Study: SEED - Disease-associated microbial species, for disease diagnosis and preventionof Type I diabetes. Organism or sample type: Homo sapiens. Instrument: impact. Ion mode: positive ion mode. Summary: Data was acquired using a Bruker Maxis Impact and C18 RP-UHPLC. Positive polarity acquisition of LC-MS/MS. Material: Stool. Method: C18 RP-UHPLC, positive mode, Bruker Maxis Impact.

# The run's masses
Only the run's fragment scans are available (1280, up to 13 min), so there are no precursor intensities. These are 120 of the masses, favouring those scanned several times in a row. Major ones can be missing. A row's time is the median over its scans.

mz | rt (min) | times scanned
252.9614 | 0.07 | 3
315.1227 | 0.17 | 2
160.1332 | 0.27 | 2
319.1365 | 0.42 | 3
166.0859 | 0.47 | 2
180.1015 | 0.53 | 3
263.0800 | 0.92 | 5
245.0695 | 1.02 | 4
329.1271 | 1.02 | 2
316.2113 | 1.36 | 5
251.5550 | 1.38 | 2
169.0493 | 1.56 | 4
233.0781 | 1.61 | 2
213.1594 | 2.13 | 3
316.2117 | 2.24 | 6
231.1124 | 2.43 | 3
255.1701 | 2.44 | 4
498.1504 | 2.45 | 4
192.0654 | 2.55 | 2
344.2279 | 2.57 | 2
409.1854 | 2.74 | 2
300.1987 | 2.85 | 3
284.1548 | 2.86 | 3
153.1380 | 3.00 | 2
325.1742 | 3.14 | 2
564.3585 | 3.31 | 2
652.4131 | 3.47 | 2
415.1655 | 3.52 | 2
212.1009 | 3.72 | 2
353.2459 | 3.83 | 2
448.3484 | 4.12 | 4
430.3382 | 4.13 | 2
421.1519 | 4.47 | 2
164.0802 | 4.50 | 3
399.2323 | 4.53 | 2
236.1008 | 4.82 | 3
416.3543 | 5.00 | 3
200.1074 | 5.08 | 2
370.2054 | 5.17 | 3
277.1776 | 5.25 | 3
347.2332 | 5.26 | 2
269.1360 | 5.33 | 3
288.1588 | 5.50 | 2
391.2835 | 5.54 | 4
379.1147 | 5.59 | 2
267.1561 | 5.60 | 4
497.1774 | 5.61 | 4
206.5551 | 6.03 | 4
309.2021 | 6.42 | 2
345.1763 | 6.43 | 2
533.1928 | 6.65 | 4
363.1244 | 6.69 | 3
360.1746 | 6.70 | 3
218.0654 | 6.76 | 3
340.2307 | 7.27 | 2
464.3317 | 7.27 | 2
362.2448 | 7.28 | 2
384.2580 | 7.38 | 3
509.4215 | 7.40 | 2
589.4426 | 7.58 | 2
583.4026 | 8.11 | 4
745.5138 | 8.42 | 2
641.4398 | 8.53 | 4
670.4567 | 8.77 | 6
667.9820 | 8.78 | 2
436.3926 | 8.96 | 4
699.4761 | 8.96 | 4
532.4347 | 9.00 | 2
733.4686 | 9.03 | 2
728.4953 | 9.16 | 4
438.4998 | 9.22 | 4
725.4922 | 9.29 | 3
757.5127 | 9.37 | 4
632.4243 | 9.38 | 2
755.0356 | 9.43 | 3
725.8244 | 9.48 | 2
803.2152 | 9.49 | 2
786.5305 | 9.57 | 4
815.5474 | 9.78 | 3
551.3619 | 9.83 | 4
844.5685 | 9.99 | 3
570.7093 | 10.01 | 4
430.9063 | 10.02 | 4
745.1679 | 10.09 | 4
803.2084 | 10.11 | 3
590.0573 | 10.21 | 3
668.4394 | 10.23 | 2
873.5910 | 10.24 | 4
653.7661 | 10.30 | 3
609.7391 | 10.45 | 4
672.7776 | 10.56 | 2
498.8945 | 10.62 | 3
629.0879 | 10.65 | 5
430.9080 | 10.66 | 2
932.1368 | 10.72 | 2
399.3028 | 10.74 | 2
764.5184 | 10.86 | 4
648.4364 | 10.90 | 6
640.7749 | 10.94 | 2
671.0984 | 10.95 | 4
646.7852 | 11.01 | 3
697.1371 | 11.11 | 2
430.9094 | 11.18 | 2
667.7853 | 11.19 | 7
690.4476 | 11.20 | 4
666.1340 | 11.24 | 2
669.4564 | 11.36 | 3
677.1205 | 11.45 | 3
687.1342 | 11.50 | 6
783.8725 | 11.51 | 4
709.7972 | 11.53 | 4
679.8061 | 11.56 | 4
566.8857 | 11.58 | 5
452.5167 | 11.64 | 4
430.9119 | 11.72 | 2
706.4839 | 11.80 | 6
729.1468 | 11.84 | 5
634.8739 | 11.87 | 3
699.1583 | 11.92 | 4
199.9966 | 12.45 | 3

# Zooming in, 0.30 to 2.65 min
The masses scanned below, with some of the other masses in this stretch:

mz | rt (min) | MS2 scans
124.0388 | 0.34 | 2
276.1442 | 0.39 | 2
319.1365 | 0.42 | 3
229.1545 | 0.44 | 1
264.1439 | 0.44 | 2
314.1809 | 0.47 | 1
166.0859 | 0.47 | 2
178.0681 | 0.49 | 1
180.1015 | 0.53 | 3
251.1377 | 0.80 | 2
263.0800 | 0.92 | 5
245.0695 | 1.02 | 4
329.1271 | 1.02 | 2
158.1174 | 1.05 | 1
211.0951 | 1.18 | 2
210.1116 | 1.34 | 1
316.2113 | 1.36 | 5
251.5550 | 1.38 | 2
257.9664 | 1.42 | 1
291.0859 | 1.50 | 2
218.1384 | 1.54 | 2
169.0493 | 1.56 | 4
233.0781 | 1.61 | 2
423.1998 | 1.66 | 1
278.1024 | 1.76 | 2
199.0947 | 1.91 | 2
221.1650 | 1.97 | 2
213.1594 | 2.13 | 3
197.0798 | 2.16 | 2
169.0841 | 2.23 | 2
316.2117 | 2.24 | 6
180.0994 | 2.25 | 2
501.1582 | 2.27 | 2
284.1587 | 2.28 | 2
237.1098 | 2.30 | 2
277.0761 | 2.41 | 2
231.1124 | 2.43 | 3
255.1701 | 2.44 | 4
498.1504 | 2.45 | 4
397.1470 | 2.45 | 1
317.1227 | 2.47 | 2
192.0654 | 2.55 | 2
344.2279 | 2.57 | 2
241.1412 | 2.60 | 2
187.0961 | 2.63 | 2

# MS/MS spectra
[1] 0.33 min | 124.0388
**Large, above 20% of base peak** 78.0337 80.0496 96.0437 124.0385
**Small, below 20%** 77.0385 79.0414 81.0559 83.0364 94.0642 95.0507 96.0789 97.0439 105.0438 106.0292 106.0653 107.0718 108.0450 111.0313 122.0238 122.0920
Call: [M+H]+ of C6H5NO2, probably nicotinic acid, O=C(O)c1cccnc1. Class: Pyridines and derivatives.
Candidates for C6H5NO2 [M+H]+, with the chance of each:
  nicotinic acid, O=C(O)c1cccnc1, p=87%
  other, p=13%
Peak assignments:
  78.0337 = C5H4N+
  80.0496 = C5H6N+
  96.0437 = C5H6NO+
  106.0292 = C6H4NO+
  124.0385 = precursor

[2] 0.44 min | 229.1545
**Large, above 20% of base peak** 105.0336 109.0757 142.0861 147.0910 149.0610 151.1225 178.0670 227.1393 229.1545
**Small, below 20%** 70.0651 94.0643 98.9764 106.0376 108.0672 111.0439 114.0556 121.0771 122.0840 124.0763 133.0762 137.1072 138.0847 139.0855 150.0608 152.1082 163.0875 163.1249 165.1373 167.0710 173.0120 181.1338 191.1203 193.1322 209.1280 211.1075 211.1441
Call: Best ion formula, uncertain: C11H21N2O3+. A better scan would help confirm this.
Peak assignments:
  70.0651 = C4H8N+
  94.0643 = C6H8N+
  105.0336 = C7H5O+
  109.0757 = C6H9N2+
  111.0439 = C6H7O2+
  114.0556 = C5H8NO2+
  121.0771 = C7H9N2+
  124.0763 = C7H10NO+
  133.0762 = C8H9N2+
  137.1072 = C8H13N2+
  139.0855 = C7H11N2O+
  142.0861 = C7H12NO2+
  147.0910 = C9H11N2+
  151.1225 = C9H15N2+
  152.1082 = C9H14NO+
  163.0875 = C9H11N2O+
  165.1373 = C10H17N2+
  181.1338 = C10H17N2O+
  193.1322 = C11H17N2O+
  211.1441 = C11H19N2O2+
  229.1545 = precursor

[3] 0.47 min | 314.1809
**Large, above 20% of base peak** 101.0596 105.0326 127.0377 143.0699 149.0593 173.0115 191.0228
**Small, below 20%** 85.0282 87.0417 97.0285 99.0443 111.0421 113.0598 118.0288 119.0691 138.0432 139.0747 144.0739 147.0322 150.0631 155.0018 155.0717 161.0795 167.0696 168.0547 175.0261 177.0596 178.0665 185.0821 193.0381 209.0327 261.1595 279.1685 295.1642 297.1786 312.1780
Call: Ion C12H28NO8+, likely [M+NH4]+ of C12H24O8; structure open. A better scan would help confirm this.
Peak assignments:
  85.0282 = C4H5O2+
  97.0285 = C5H5O2+
  99.0443 = C5H7O2+
  101.0596 = C5H9O2+
  105.0326 = C7H5O+
  111.0421 = C6H7O2+
  113.0598 = C6H9O2+
  119.0691 = C5H11O3+
  127.0377 = C6H7O3+
  139.0747 = C8H11O2+
  143.0699 = C7H11O3+
  149.0593 = C9H9O2+
  161.0795 = C7H13O4+
  167.0696 = C9H11O3+
  185.0821 = C9H13O4+

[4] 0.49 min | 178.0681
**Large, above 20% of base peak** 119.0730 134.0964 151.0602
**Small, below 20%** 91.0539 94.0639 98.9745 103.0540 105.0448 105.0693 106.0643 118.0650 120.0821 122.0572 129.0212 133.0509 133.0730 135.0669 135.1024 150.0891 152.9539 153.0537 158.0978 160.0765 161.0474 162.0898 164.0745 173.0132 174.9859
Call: Tentative formulas, best first: C10H12NS+ 0.82. Top candidate: [M+H]+ of C10H11NS. Assuming C10H12NS+: fragments: 134.0964 C9H12N+, 120.0821 C8H10N+, 118.0650 C8H8N+, 106.0643 C7H8N+, 105.0693 C8H9+, 103.0540 C8H7+, 94.0639 C6H8N+, 91.0539 C7H7+.

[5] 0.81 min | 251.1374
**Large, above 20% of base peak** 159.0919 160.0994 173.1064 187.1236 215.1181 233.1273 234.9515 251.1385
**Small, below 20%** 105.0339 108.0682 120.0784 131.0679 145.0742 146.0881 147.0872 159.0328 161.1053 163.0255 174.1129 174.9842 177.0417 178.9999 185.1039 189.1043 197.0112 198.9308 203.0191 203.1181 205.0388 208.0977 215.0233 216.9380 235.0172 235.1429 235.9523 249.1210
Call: Best ion formula, uncertain: C11H20N2NaO3+. Another ion of the same compound would help confirm this.

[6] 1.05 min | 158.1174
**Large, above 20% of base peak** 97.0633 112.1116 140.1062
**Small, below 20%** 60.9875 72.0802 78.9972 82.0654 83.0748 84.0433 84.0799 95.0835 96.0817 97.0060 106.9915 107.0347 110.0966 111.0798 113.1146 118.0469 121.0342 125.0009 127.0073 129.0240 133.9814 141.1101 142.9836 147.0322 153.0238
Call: Ion C8H16NO2+, likely [M+H]+ of C8H15NO2; structure open.
Peak assignments:
  72.0802 = C4H10N+
  82.0654 = C5H8N+
  84.0433 = C4H6NO+
  84.0799 = C5H10N+
  95.0835 = C7H11+
  96.0817 = C6H10N+
  97.0633 = C6H9O+
  110.0966 = C7H12N+
  111.0798 = C7H11O+
  112.1116 = C7H14N+
  140.1062 = C8H14NO+

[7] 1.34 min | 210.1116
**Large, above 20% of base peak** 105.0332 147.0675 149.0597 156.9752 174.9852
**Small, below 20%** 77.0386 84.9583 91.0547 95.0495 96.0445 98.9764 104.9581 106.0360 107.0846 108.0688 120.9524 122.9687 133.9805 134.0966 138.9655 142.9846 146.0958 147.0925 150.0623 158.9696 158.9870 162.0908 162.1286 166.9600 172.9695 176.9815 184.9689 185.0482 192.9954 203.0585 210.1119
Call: Best ion formula, uncertain: C11H16NO3+. Much of the strong signal is not assigned to this ion.

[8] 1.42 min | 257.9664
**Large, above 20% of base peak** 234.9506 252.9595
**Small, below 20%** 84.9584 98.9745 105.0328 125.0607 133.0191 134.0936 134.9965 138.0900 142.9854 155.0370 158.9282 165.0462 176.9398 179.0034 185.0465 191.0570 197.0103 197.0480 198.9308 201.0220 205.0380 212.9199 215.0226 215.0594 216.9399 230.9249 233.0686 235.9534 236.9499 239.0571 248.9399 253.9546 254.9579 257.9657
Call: Likely inorganic or metal-containing ion.

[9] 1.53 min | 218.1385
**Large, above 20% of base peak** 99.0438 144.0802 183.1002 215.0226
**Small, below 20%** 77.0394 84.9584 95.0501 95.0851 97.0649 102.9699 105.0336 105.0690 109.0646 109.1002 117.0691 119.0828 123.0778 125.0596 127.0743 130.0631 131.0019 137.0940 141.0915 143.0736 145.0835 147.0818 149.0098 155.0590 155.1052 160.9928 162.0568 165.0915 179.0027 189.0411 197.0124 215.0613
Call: Ion C10H20NO4+, likely [M+NH4]+ of C10H16O4; structure open.

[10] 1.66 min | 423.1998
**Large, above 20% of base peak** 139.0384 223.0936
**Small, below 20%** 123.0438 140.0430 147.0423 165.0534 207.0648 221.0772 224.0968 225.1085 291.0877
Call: Best ion formula, uncertain: C20H32NaO8+. Class: Macrolides and analogues.
Peak assignments:
  123.0438 = C7H7O2+
  139.0384 = C7H7O3+
  207.0648 = C11H11O4+
  225.1085 = C10H18NaO4+

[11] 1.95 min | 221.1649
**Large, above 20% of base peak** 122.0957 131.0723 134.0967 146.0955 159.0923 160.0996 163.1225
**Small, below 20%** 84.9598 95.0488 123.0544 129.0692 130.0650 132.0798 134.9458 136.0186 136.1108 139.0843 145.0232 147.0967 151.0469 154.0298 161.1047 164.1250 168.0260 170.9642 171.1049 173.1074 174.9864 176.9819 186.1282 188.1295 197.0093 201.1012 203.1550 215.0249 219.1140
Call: Ion C13H21N2O+, likely [M+H]+ of C13H20N2O; structure open.
Peak assignments:
  95.0488 = C6H7O+
  122.0957 = C8H12N+
  123.0544 = C6H7N2O+
  129.0692 = C10H9+
  132.0798 = C9H10N+
  134.0967 = C9H12N+
  136.1108 = C9H14N+
  139.0843 = C7H11N2O+
  146.0955 = C10H12N+
  159.0923 = C10H11N2+
  163.1225 = C10H15N2+
  173.1074 = C11H13N2+
  186.1282 = C13H16N+
  203.1550 = C13H19N2+

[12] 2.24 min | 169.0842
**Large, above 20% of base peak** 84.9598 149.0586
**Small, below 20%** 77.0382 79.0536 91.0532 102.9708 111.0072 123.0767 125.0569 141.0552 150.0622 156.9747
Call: Best ion formula, uncertain: C9H13O3+. Much of the strong signal is not assigned to this ion.

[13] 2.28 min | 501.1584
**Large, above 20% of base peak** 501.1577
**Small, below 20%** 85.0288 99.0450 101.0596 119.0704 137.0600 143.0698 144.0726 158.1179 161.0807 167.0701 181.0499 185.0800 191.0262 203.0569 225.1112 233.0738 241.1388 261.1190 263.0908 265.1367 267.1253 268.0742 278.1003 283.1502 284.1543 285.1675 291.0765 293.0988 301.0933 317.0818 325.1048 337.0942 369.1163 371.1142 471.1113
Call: Tentatively Kelampayoside A, COc1cc(OC2OC(COC3OCC(O)(CO)C3O)C(O)C(O)C2O)cc(OC)c1OC or a related isomer (C20H30O13, [M+Na]+). A better scan would help confirm this.
Peak assignments:
  85.0288 = C4H5O2+
  99.0450 = C5H7O2+
  101.0596 = C5H9O2+
  119.0704 = C5H11O3+
  137.0600 = C8H9O2+
  143.0698 = C7H11O3+
  161.0807 = C7H13O4+
  167.0701 = C9H11O3+
  181.0499 = C9H9O4+
  241.1388 = C11H22NaO4+
  301.0933 = C13H17O8+
  337.0942 = C9H21O13+
  471.1113 = C18H24NaO13+
  501.1577 = precursor

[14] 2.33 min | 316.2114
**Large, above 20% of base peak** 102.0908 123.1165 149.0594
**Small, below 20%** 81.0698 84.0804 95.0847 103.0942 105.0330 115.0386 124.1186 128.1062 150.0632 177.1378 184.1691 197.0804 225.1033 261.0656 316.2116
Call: Ion C16H30NO5+, likely [M+H]+ of C16H29NO5; structure open. Class: Fatty Acyls.
Candidates for C16H29NO5 [M+H]+, with the chance of each:
  COC(=O)CCC(=O)OCCN1C(C)(C)CC(O)CC1(C)C, p=21%
  COC(=O)CCC(=O)OC1CC(C)(C)N(CCO)C(C)(C)C1 (in silico), p=6%
  other, p=73%
Peak assignments:
  81.0698 = C6H9+
  84.0804 = C5H10N+
  95.0847 = C7H11+
  102.0908 = C5H12NO+
  105.0330 = C7H5O+
  115.0386 = C5H7O3+
  123.1165 = C9H15+
  128.1062 = C7H14NO+
  149.0594 = C9H9O2+
  316.2116 = precursor

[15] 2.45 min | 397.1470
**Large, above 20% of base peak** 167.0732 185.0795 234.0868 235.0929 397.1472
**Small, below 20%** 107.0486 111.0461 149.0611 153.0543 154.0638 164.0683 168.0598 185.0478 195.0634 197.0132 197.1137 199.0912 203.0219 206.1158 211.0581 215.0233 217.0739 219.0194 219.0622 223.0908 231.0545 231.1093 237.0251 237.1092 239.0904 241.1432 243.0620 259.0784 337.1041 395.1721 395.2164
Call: Ion C17H26NaO9+, likely [M+Na]+ of C17H26O9; structure open. A better scan would help confirm this.
Candidates for C17H26O9 [M+Na]+, with the chance of each:
  Dihydrosyringin, COc1cc(CCCO)cc(OC)c1OC1OC(CO)C(O)C(O)C1O, p=17%
  other, p=83%
Peak assignments:
  107.0486 = C7H7O+
  149.0611 = C9H9O2+
  153.0543 = C8H9O3+
  197.1137 = C9H18NaO3+
  199.0912 = C8H16NaO4+
  219.0622 = C10H12NaO4+
  223.0908 = C10H16NaO4+
  235.0929 = C11H16NaO4+
  237.0251 = C7H9O9+
  241.1432 = C13H21O4+
  243.0620 = C14H11O4+
  397.1472 = precursor

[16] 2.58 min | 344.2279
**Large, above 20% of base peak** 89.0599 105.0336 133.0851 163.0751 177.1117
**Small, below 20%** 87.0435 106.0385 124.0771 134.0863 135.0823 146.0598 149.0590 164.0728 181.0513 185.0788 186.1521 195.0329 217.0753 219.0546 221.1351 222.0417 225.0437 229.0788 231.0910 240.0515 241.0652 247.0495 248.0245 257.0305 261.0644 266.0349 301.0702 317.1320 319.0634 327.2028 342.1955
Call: [M+NH4]+ of C14H30O8, probably heptaethylene glycol, OCCOCCOCCOCCOCCOCCOCCO. Class: Organooxygen compounds.
Candidates for C14H30O8 [M+NH4]+, with the chance of each:
  heptaethylene glycol, OCCOCCOCCOCCOCCOCCOCCO, p=83%
  other, p=17%
Peak assignments:
  87.0435 = C4H7O2+
  89.0599 = C4H9O2+
  105.0336 = C7H5O+
  133.0851 = C6H13O3+
  149.0590 = C9H9O2+
  163.0751 = C10H11O2+
  177.1117 = C8H17O4+
  185.0788 = C9H13O4+
  327.2028 = C14H31O8+

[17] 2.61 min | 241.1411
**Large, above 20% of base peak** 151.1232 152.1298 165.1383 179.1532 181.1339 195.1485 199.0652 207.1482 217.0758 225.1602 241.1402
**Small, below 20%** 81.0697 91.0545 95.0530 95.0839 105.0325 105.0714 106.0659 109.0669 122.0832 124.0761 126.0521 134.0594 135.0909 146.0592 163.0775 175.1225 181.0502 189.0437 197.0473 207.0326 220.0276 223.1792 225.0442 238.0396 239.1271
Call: Mass differences fit C6H10O4 to 95.0839. Fragments with one fitting formula: 151.1232 C9H15N2+.

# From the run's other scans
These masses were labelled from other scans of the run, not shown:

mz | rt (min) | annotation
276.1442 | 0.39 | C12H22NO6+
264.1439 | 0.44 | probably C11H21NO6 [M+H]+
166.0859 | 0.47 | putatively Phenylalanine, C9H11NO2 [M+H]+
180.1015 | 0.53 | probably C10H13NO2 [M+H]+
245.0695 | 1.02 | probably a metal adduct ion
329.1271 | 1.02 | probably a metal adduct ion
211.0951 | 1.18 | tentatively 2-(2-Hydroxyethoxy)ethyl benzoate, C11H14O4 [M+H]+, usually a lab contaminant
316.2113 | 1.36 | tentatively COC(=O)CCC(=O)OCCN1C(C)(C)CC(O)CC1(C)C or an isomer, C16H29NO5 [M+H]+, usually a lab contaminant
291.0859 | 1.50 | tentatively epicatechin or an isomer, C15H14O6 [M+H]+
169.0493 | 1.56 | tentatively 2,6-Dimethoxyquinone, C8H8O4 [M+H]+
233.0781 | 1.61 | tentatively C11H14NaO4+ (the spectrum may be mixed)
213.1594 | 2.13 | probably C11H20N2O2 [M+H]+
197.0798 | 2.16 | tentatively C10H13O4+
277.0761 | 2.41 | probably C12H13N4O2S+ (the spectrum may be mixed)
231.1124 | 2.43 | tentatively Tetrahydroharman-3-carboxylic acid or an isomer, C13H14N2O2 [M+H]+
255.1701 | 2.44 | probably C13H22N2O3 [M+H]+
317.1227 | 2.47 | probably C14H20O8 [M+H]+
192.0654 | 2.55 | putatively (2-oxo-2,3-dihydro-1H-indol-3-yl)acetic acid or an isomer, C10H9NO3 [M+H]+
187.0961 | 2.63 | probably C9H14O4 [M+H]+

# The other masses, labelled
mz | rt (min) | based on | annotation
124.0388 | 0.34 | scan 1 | likely nicotinic acid, C6H5NO2 [M+H]+
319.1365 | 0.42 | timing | probably [M+Na]+ of the molecule that gives 314.1809 (C12H24O8)
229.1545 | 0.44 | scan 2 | tentatively C11H21N2O3+
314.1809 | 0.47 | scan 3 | probably C12H24O8 [M+NH4]+
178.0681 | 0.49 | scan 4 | unknown
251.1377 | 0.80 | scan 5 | tentatively C11H20N2NaO3+
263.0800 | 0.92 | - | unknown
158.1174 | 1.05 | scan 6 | probably C8H15NO2 [M+H]+
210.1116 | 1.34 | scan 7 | tentatively C11H16NO3+ (the spectrum may be mixed)
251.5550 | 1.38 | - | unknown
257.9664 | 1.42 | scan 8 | probably an inorganic or metal-containing ion
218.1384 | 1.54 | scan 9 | probably C10H16O4 [M+NH4]+
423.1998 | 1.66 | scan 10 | tentatively C20H32NaO8+
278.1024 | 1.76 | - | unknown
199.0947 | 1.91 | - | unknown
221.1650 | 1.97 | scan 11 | probably C13H20N2O [M+H]+
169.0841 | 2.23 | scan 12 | tentatively C9H13O3+ (the spectrum may be mixed)
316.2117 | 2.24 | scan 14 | probably C16H29NO5 [M+H]+
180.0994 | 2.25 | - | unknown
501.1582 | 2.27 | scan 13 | tentatively Kelampayoside A or an isomer, C20H30O13 [M+Na]+
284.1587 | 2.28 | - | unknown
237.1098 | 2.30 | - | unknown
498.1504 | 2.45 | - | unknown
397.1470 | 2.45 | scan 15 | probably C17H26O9 [M+Na]+
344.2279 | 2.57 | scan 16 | likely heptaethylene glycol, C14H30O8 [M+NH4]+, usually a lab contaminant
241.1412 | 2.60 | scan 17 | unknown

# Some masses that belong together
- At 0.47 min, 2 masses probably come from one molecule, C12H24O8: 314.1809 [M+NH4]+ and 319.1365 [M+Na]+.